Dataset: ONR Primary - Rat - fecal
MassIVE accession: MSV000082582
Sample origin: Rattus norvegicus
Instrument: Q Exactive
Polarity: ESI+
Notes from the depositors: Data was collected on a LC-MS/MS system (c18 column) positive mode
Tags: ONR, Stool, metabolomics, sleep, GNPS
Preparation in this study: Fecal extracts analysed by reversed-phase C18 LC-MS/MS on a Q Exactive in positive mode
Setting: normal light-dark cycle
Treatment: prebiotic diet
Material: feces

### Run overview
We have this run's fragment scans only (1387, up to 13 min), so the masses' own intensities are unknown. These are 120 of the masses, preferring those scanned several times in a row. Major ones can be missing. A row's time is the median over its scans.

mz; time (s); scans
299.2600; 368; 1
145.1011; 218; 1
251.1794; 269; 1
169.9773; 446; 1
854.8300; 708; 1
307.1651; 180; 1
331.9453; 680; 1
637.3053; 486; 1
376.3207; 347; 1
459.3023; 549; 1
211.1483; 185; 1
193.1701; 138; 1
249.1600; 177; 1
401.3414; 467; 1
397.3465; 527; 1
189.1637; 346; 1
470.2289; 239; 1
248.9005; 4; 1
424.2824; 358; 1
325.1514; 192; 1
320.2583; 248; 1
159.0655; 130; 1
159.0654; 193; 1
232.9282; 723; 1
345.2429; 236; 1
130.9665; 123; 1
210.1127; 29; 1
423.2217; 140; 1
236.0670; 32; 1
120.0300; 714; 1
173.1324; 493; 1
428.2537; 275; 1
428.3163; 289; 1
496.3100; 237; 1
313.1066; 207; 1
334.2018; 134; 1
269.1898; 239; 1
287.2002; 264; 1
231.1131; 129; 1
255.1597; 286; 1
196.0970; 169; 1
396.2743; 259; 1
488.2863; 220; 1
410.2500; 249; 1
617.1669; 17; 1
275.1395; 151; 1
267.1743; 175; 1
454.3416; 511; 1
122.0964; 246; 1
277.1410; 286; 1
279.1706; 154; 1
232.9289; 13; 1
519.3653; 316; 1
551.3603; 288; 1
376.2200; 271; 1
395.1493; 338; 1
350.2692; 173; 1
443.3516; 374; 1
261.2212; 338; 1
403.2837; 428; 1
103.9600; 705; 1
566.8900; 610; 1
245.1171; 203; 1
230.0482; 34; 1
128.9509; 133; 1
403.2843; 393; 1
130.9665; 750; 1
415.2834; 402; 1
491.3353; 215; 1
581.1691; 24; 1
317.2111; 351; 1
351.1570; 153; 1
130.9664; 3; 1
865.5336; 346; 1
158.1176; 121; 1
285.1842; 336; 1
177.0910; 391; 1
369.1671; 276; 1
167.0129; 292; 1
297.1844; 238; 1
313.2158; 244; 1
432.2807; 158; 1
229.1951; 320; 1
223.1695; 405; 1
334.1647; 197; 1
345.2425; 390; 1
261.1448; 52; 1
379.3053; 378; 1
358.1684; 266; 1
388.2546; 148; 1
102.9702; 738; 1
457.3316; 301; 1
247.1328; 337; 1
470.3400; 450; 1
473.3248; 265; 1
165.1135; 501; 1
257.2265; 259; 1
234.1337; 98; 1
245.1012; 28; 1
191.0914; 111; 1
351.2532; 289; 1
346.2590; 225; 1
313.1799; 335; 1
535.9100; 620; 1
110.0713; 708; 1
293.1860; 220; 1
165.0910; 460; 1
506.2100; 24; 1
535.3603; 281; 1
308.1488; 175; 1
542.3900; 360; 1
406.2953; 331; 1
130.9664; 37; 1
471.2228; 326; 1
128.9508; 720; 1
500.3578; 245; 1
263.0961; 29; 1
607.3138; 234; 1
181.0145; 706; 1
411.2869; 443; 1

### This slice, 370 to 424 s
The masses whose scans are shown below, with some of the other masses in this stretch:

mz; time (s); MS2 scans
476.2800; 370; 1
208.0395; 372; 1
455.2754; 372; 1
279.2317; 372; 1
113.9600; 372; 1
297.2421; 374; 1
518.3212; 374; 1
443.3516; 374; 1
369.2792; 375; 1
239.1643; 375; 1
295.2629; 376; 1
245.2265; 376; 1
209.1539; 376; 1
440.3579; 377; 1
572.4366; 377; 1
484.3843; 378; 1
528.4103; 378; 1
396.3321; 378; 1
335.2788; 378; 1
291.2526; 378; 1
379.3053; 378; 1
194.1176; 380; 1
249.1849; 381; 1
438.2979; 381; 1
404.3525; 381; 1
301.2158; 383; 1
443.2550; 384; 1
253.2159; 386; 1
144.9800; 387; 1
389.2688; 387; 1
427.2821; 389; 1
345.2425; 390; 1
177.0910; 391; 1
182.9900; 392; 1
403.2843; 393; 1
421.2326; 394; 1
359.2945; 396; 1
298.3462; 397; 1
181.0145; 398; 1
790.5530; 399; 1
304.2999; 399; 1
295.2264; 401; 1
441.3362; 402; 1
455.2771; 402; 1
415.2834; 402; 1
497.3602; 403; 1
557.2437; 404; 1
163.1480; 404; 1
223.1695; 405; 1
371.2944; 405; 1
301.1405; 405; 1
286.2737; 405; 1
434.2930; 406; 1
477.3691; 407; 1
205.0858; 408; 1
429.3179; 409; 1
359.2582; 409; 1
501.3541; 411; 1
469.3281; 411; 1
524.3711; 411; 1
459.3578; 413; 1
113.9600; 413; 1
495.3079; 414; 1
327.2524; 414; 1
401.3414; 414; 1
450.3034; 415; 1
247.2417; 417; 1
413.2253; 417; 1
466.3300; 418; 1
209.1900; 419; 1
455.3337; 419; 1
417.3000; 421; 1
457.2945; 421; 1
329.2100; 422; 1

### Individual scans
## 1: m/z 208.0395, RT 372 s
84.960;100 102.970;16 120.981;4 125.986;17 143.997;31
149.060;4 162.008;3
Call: Probably not a sample metabolite as such: calcium adduct ion, CaC7H10N3O2+.

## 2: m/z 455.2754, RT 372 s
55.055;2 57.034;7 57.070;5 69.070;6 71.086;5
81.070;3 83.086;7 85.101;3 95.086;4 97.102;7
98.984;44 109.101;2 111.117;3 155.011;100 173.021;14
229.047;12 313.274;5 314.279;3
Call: A weak lead: LPG O-15:1, C21H43O8P, [M+H]+.

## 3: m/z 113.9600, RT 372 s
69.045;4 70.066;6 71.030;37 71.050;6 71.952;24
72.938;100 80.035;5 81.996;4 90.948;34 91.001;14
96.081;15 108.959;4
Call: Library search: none. No confident formula.

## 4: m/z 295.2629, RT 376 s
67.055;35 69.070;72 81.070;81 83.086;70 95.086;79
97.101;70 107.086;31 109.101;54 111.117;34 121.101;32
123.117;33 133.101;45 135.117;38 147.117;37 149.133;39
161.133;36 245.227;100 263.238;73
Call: Assigned ions: 263.238 C18H31O+, 245.227 C18H29+, 95.086 C7H11+, 81.070 C6H9+. A weak lead: FA 18:1;O methyl ester, C19H36O3, [M+H-H2O]+.

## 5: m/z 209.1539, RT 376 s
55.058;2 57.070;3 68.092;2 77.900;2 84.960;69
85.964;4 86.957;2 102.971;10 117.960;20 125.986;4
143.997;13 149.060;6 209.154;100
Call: Composition C13H21O2+; not identified further. A better scan would help confirm this. Some main peaks are unassigned, so the spectrum may be mixed.

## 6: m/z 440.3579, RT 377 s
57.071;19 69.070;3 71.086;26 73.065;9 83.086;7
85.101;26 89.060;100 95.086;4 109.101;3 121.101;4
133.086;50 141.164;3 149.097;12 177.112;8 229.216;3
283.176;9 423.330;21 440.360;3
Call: [M+NH4]+ of C22H46O7; a weak lead is CCCCCCCCCCOCCOCCOCCOCCOCCOCCO or something close to it.

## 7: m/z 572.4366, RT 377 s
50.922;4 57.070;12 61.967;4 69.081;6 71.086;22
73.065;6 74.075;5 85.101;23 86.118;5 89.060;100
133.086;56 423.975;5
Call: [M+NH4]+ of C28H58O10; a weak lead is CCCCCCCCCCOCCOCCOCCOCCOCCOCCOCCOCCOCCO or something close to it. Likely class: Organooxygen compounds.

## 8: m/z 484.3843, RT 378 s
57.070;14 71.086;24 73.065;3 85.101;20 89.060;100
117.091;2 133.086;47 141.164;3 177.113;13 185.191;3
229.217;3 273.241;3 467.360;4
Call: Assigned product ions: 133.086 C6H13O3+, 89.060 C4H9O2+, 71.086 C5H11+. [M+NH4]+ of C24H50O8; a weak lead is CCCCCCCCCCOCCOCCOCCOCCOCCOCCOCCO or something close to it.

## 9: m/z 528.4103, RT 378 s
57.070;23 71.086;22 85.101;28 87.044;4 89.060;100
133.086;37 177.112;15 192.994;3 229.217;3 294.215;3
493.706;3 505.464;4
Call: [M+NH4]+ of C26H54O9; probably CCCCCCCCCCOCCOCCOCCOCCOCCOCCOCCOCCO or a near isomer. Likely class: Organooxygen compounds.

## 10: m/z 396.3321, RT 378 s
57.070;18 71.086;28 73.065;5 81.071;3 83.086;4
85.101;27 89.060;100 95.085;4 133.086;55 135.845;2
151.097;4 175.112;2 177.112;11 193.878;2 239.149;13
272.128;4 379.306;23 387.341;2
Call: [M+NH4]+ of C20H42O6; a weak lead is 2-[2-[2-[2-(2-decoxyethoxy)ethoxy]ethoxy]ethoxy]ethanol, CCCCCCCCCCOCCOCCOCCOCCOCCO or something close to it. Likely class: Organooxygen compounds.

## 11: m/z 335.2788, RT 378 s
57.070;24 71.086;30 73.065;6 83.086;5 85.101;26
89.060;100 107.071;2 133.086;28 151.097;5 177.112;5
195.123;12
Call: Assigned product ions: 85.101 C6H13+, 71.086 C5H11+. [M+H]+ of C18H38O5; a weak lead is 2-[2-[2-(2-decoxyethoxy)ethoxy]ethoxy]ethanol, CCCCCCCCCCOCCOCCOCCOCCO or something close to it. Likely class: Organooxygen compounds.

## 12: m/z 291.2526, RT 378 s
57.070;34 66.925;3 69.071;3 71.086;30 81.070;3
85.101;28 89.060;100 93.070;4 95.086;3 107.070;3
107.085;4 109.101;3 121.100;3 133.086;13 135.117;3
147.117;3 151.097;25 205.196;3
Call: [M+H]+ of C16H34O4; probably 2-[2-(2-decoxyethoxy)ethoxy]ethanol, CCCCCCCCCCOCCOCCOCCO or a near isomer. Likely class: Organooxygen compounds.

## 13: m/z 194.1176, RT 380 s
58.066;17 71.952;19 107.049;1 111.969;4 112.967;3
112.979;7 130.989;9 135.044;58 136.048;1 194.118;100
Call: Peaks explained: 135.044 C8H7O2+, 58.066 C3H8N+. C11H16NO2+; most likely C11H16NO2 as [M]+. No structure assigned.
Ranked candidates for C11H16NO2 [M]+:
  (4-carboxyphenyl)methyl-trimethylazanium, C[N+](C)(C)Cc1ccc(C(=O)O)cc1: 48%
  (3-carboxyphenyl)methyl-trimethylazanium, C[N+](C)(C)Cc1cccc(C(=O)O)c1: 3%
  not listed: 49%

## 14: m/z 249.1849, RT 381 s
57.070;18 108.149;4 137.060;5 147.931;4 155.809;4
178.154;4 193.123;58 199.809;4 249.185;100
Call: [M+H]+ of C16H24O2, probably 3',5'-Bis(tert-butyl)-4'-hydroxyacetophenone, CC(=O)c1cc(C(C)(C)C)c(O)c(C(C)(C)C)c1.
Ranked candidates for C16H24O2 [M+H]+:
  3',5'-Bis(tert-butyl)-4'-hydroxyacetophenone, CC(=O)c1cc(C(C)(C)C)c(O)c(C(C)(C)C)c1: 75%
  1-(3,5-ditert-butyl-2-hydroxyphenyl)ethanone, CC(=O)c1cc(C(C)(C)C)cc(C(C)(C)C)c1O: 3%
  7-tert-butyl-2,2,8-trimethyl-3,4-dihydrochromen-6-ol, Cc1c2c(cc(O)c1C(C)(C)C)CCC(C)(C)O2: 3%
  not listed: 19%

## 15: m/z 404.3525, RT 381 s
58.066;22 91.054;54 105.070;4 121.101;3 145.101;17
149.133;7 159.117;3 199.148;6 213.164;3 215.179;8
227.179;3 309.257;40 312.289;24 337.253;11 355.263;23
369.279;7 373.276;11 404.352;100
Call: Fragment formulas: 312.289 C19H38NO2+, 309.257 C23H33+, 91.054 C7H7+. Ion formula probably C26H46NO2+.

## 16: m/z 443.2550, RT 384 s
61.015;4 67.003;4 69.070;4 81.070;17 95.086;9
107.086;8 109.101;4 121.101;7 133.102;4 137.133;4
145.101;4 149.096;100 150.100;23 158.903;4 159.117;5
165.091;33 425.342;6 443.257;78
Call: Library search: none. Tentative formulas, best first: C25H35N2O5+, score 0.26. Low-mass fragments fit 149.096 C10H13O+, 121.101 C9H13+, 107.086 C8H11+, 95.086 C7H11+, 81.070 C6H9+.

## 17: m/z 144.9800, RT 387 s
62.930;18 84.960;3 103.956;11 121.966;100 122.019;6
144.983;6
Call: Reads as inorganic or metal-containing ion.

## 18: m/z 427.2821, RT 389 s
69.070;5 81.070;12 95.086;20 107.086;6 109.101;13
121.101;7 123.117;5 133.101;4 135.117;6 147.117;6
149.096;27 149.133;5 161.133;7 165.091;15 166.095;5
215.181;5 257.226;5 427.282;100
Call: [M+Na]+ of C25H40O4; probably methyl (3alpha)-3-hydroxy-12-oxocholan-24-oate, COC(=O)CCC(C)C1CCC2C3CCC4CC(O)CCC4(C)C3CC(=O)C12C or a near isomer. This ion alone may not settle the call.

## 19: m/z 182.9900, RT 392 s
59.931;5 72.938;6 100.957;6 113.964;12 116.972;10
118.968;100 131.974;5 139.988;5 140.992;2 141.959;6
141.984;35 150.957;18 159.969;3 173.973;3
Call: Reads as inorganic or metal-containing ion.

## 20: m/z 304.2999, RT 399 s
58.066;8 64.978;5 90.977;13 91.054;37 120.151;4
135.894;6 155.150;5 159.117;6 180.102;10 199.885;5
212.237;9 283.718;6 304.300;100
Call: Fragment formulas: 212.237 C14H30N+, 159.117 C12H15+, 91.054 C7H7+, 58.066 C3H8N+. Composition C21H38N+; not identified further. Likely class: Benzene and substituted derivatives.

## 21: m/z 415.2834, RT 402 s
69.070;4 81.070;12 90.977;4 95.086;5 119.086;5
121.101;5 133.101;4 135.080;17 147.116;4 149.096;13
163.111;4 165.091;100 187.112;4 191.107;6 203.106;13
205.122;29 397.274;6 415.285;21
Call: Peaks explained: 205.122 C13H17O2+, 203.106 C13H15O2+, 165.091 C10H13O2+, 149.096 C10H13O+, 135.080 C9H11O+, 81.070 C6H9+. Composition C26H39O4+; not identified further. Likely class: Prenol lipids.

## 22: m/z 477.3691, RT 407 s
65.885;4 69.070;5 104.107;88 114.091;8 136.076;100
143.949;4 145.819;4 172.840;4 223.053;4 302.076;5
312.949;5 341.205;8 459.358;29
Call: Ion formula probably C28H49N2O4+.

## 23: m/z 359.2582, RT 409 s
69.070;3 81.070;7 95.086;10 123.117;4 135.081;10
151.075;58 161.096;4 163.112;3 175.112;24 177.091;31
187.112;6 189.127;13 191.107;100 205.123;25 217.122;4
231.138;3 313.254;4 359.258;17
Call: Composition C23H35O3+; not identified further.

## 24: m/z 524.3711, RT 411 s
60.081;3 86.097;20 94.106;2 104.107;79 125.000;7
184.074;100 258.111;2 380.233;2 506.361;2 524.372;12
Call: Lipid: LPC 18:0 (C26H54NO7P, [M+H]+).

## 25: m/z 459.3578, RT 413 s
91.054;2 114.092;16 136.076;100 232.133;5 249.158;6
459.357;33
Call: Assigned ions: 136.076 C8H10NO+, 114.092 C6H12NO+. Ion formula probably C28H47N2O3+.

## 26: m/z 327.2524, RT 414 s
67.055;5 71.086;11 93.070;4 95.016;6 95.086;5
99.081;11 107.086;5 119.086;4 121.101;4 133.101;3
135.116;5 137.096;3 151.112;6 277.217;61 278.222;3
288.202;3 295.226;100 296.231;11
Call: C19H35O4+; most likely C19H34O4 as [M+H]+. No structure assigned.
Ranked candidates for C19H34O4 [M+H]+:
  methyl 10,13-dioxooctadecanoate, CCCCCC(=O)CCC(=O)CCCCCCCCC(=O)OC: 5%
  dimethyl heptadec-8-enedioate, COC(=O)CCCCCCC=CCCCCCCCC(=O)OC: 4%
  methyl 9,12-dioxooctadecanoate, CCCCCCC(=O)CCC(=O)CCCCCCCC(=O)OC: 3%
  not listed: 88%

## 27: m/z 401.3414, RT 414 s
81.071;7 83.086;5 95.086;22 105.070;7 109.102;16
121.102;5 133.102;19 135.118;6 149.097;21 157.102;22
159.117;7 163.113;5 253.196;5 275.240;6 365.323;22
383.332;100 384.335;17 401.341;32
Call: Assigned ions: 383.332 C27H43O+, 157.102 C12H13+, 149.097 C10H13O+, 95.086 C7H11+. Composition C27H45O2+; not identified further. Likely class: Steroids and steroid derivatives.

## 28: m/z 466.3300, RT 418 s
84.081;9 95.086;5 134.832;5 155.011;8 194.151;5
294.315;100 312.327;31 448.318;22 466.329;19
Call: Assigned ions: 312.327 C20H42NO+, 294.315 C20H40N+. C23H49NO6P+; most likely C23H48NO6P as [M+H]+. No structure assigned. Likely class: Glycerophospholipids.

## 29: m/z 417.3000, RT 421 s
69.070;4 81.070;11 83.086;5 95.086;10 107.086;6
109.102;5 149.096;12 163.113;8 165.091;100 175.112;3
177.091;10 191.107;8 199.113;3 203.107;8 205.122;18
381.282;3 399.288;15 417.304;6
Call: Assigned product ions: 205.122 C13H17O2+, 177.091 C11H13O2+, 165.091 C10H13O2+, 149.096 C10H13O+, 95.086 C7H11+, 81.070 C6H9+. Composition C26H41O4+; not identified further. Likely class: Prenol lipids.

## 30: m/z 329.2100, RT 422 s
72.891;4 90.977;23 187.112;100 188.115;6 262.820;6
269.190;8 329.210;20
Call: C21H29O3+; most likely C21H28O3 as [M+H]+. No structure assigned. Likely class: Prenol lipids.
Ranked candidates for C21H28O3 [M+H]+:
  methyl 7-oxodehydroabietate, COC(=O)C1(C)CCCC2(C)c3ccc(C(C)C)cc3C(=O)CC12: 49%
  COC(=O)C1(C)CCCC2(C)c3cc(O)c(C(C)C)cc3C=CC12: 14%
  C=C(C)c1cc(O)cc2c1CCC1C(C)(C(=O)OC)CCCC21C: 6%
  not listed: 31%

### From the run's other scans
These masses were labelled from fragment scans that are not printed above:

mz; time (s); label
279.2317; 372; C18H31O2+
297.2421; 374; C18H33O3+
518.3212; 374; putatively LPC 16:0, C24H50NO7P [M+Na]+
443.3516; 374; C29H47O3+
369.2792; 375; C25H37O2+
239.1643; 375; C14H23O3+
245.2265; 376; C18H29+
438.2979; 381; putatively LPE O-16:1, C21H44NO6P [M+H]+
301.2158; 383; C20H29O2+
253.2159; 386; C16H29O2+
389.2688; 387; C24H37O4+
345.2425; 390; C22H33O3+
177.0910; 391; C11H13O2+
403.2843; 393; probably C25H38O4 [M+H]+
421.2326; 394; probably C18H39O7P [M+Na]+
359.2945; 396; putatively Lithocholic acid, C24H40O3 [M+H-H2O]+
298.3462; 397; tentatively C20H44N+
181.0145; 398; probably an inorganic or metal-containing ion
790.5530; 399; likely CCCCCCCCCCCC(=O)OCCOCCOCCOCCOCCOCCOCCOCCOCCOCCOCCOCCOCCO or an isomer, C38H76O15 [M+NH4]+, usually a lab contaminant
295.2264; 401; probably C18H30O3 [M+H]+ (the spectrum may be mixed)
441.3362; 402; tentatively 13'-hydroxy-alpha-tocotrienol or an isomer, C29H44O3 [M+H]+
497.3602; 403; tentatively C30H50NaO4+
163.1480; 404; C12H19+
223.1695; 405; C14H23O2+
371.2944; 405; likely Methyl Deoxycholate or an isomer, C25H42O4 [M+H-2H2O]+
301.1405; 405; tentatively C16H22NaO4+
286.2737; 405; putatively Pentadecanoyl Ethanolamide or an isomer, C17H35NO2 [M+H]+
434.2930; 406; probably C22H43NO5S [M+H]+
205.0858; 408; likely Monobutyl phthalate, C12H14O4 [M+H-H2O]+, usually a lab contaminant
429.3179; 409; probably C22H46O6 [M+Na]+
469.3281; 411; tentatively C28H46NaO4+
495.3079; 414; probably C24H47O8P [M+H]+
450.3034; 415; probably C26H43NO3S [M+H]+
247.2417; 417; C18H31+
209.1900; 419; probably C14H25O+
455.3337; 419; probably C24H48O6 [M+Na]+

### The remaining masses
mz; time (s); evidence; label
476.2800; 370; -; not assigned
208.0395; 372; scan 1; probably a calcium adduct ion
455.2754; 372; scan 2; tentatively LPG O-15:1, C21H43O8P [M+H]+
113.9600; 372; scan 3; not assigned
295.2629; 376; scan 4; tentatively FA 18:1;O methyl ester, C19H36O3 [M+H-H2O]+
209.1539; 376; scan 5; probably C13H21O2+ (the spectrum may be mixed)
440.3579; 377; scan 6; tentatively CCCCCCCCCCOCCOCCOCCOCCOCCOCCO or an isomer, C22H46O7 [M+NH4]+, usually a lab contaminant
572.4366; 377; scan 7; tentatively CCCCCCCCCCOCCOCCOCCOCCOCCOCCOCCOCCOCCO or an isomer, C28H58O10 [M+NH4]+, usually a lab contaminant
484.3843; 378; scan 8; tentatively CCCCCCCCCCOCCOCCOCCOCCOCCOCCOCCO or an isomer, C24H50O8 [M+NH4]+, usually a lab contaminant
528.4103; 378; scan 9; likely CCCCCCCCCCOCCOCCOCCOCCOCCOCCOCCOCCO or an isomer, C26H54O9 [M+NH4]+, usually a lab contaminant
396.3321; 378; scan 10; tentatively 2-[2-[2-[2-(2-decoxyethoxy)ethoxy]ethoxy]ethoxy]ethanol or an isomer, C20H42O6 [M+NH4]+, usually a lab contaminant
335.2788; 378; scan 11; tentatively 2-[2-[2-(2-decoxyethoxy)ethoxy]ethoxy]ethanol or an isomer, C18H38O5 [M+H]+, usually a lab contaminant
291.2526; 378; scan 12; likely 2-[2-(2-decoxyethoxy)ethoxy]ethanol or an isomer, C16H34O4 [M+H]+, usually a lab contaminant
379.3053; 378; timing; probably [M+H]+ of the molecule that gives 396.3321 (C20H42O6), usually a lab contaminant
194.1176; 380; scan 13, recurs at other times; probably C11H16NO2 [M]+ (perhaps background, or a peak's tail)
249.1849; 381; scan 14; likely 3',5'-Bis(tert-butyl)-4'-hydroxyacetophenone, C16H24O2 [M+H]+, usually a lab contaminant
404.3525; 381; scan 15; tentatively C26H46NO2+
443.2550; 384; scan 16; not assigned
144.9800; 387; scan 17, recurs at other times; probably an inorganic or metal-containing ion (perhaps background, or a peak's tail)
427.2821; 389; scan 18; likely methyl (3alpha)-3-hydroxy-12-oxocholan-24-oate or an isomer, C25H40O4 [M+Na]+
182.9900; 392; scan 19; probably an inorganic or metal-containing ion
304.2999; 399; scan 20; C21H38N+
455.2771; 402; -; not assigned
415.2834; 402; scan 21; C26H39O4+
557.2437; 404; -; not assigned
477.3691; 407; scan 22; tentatively C28H49N2O4+
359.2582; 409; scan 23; C23H35O3+
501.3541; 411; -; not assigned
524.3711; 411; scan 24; LPC 18:0, C26H54NO7P [M+H]+
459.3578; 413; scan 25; tentatively C28H47N2O3+
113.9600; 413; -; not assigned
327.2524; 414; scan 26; probably C19H34O4 [M+H]+
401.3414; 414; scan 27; C27H45O2+
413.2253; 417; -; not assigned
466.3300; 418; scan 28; probably C23H48NO6P [M+H]+
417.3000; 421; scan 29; C26H41O4+
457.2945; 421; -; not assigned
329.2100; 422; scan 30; probably C21H28O3 [M+H]+

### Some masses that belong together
- At 378 s, 2 masses probably come from one molecule, tentatively 2-[2-[2-[2-(2-decoxyethoxy)ethoxy]ethoxy]ethoxy]ethanol or an isomer (C20H42O6), usually a lab contaminant: 396.3321 [M+NH4]+ and 379.3053 [M+H]+.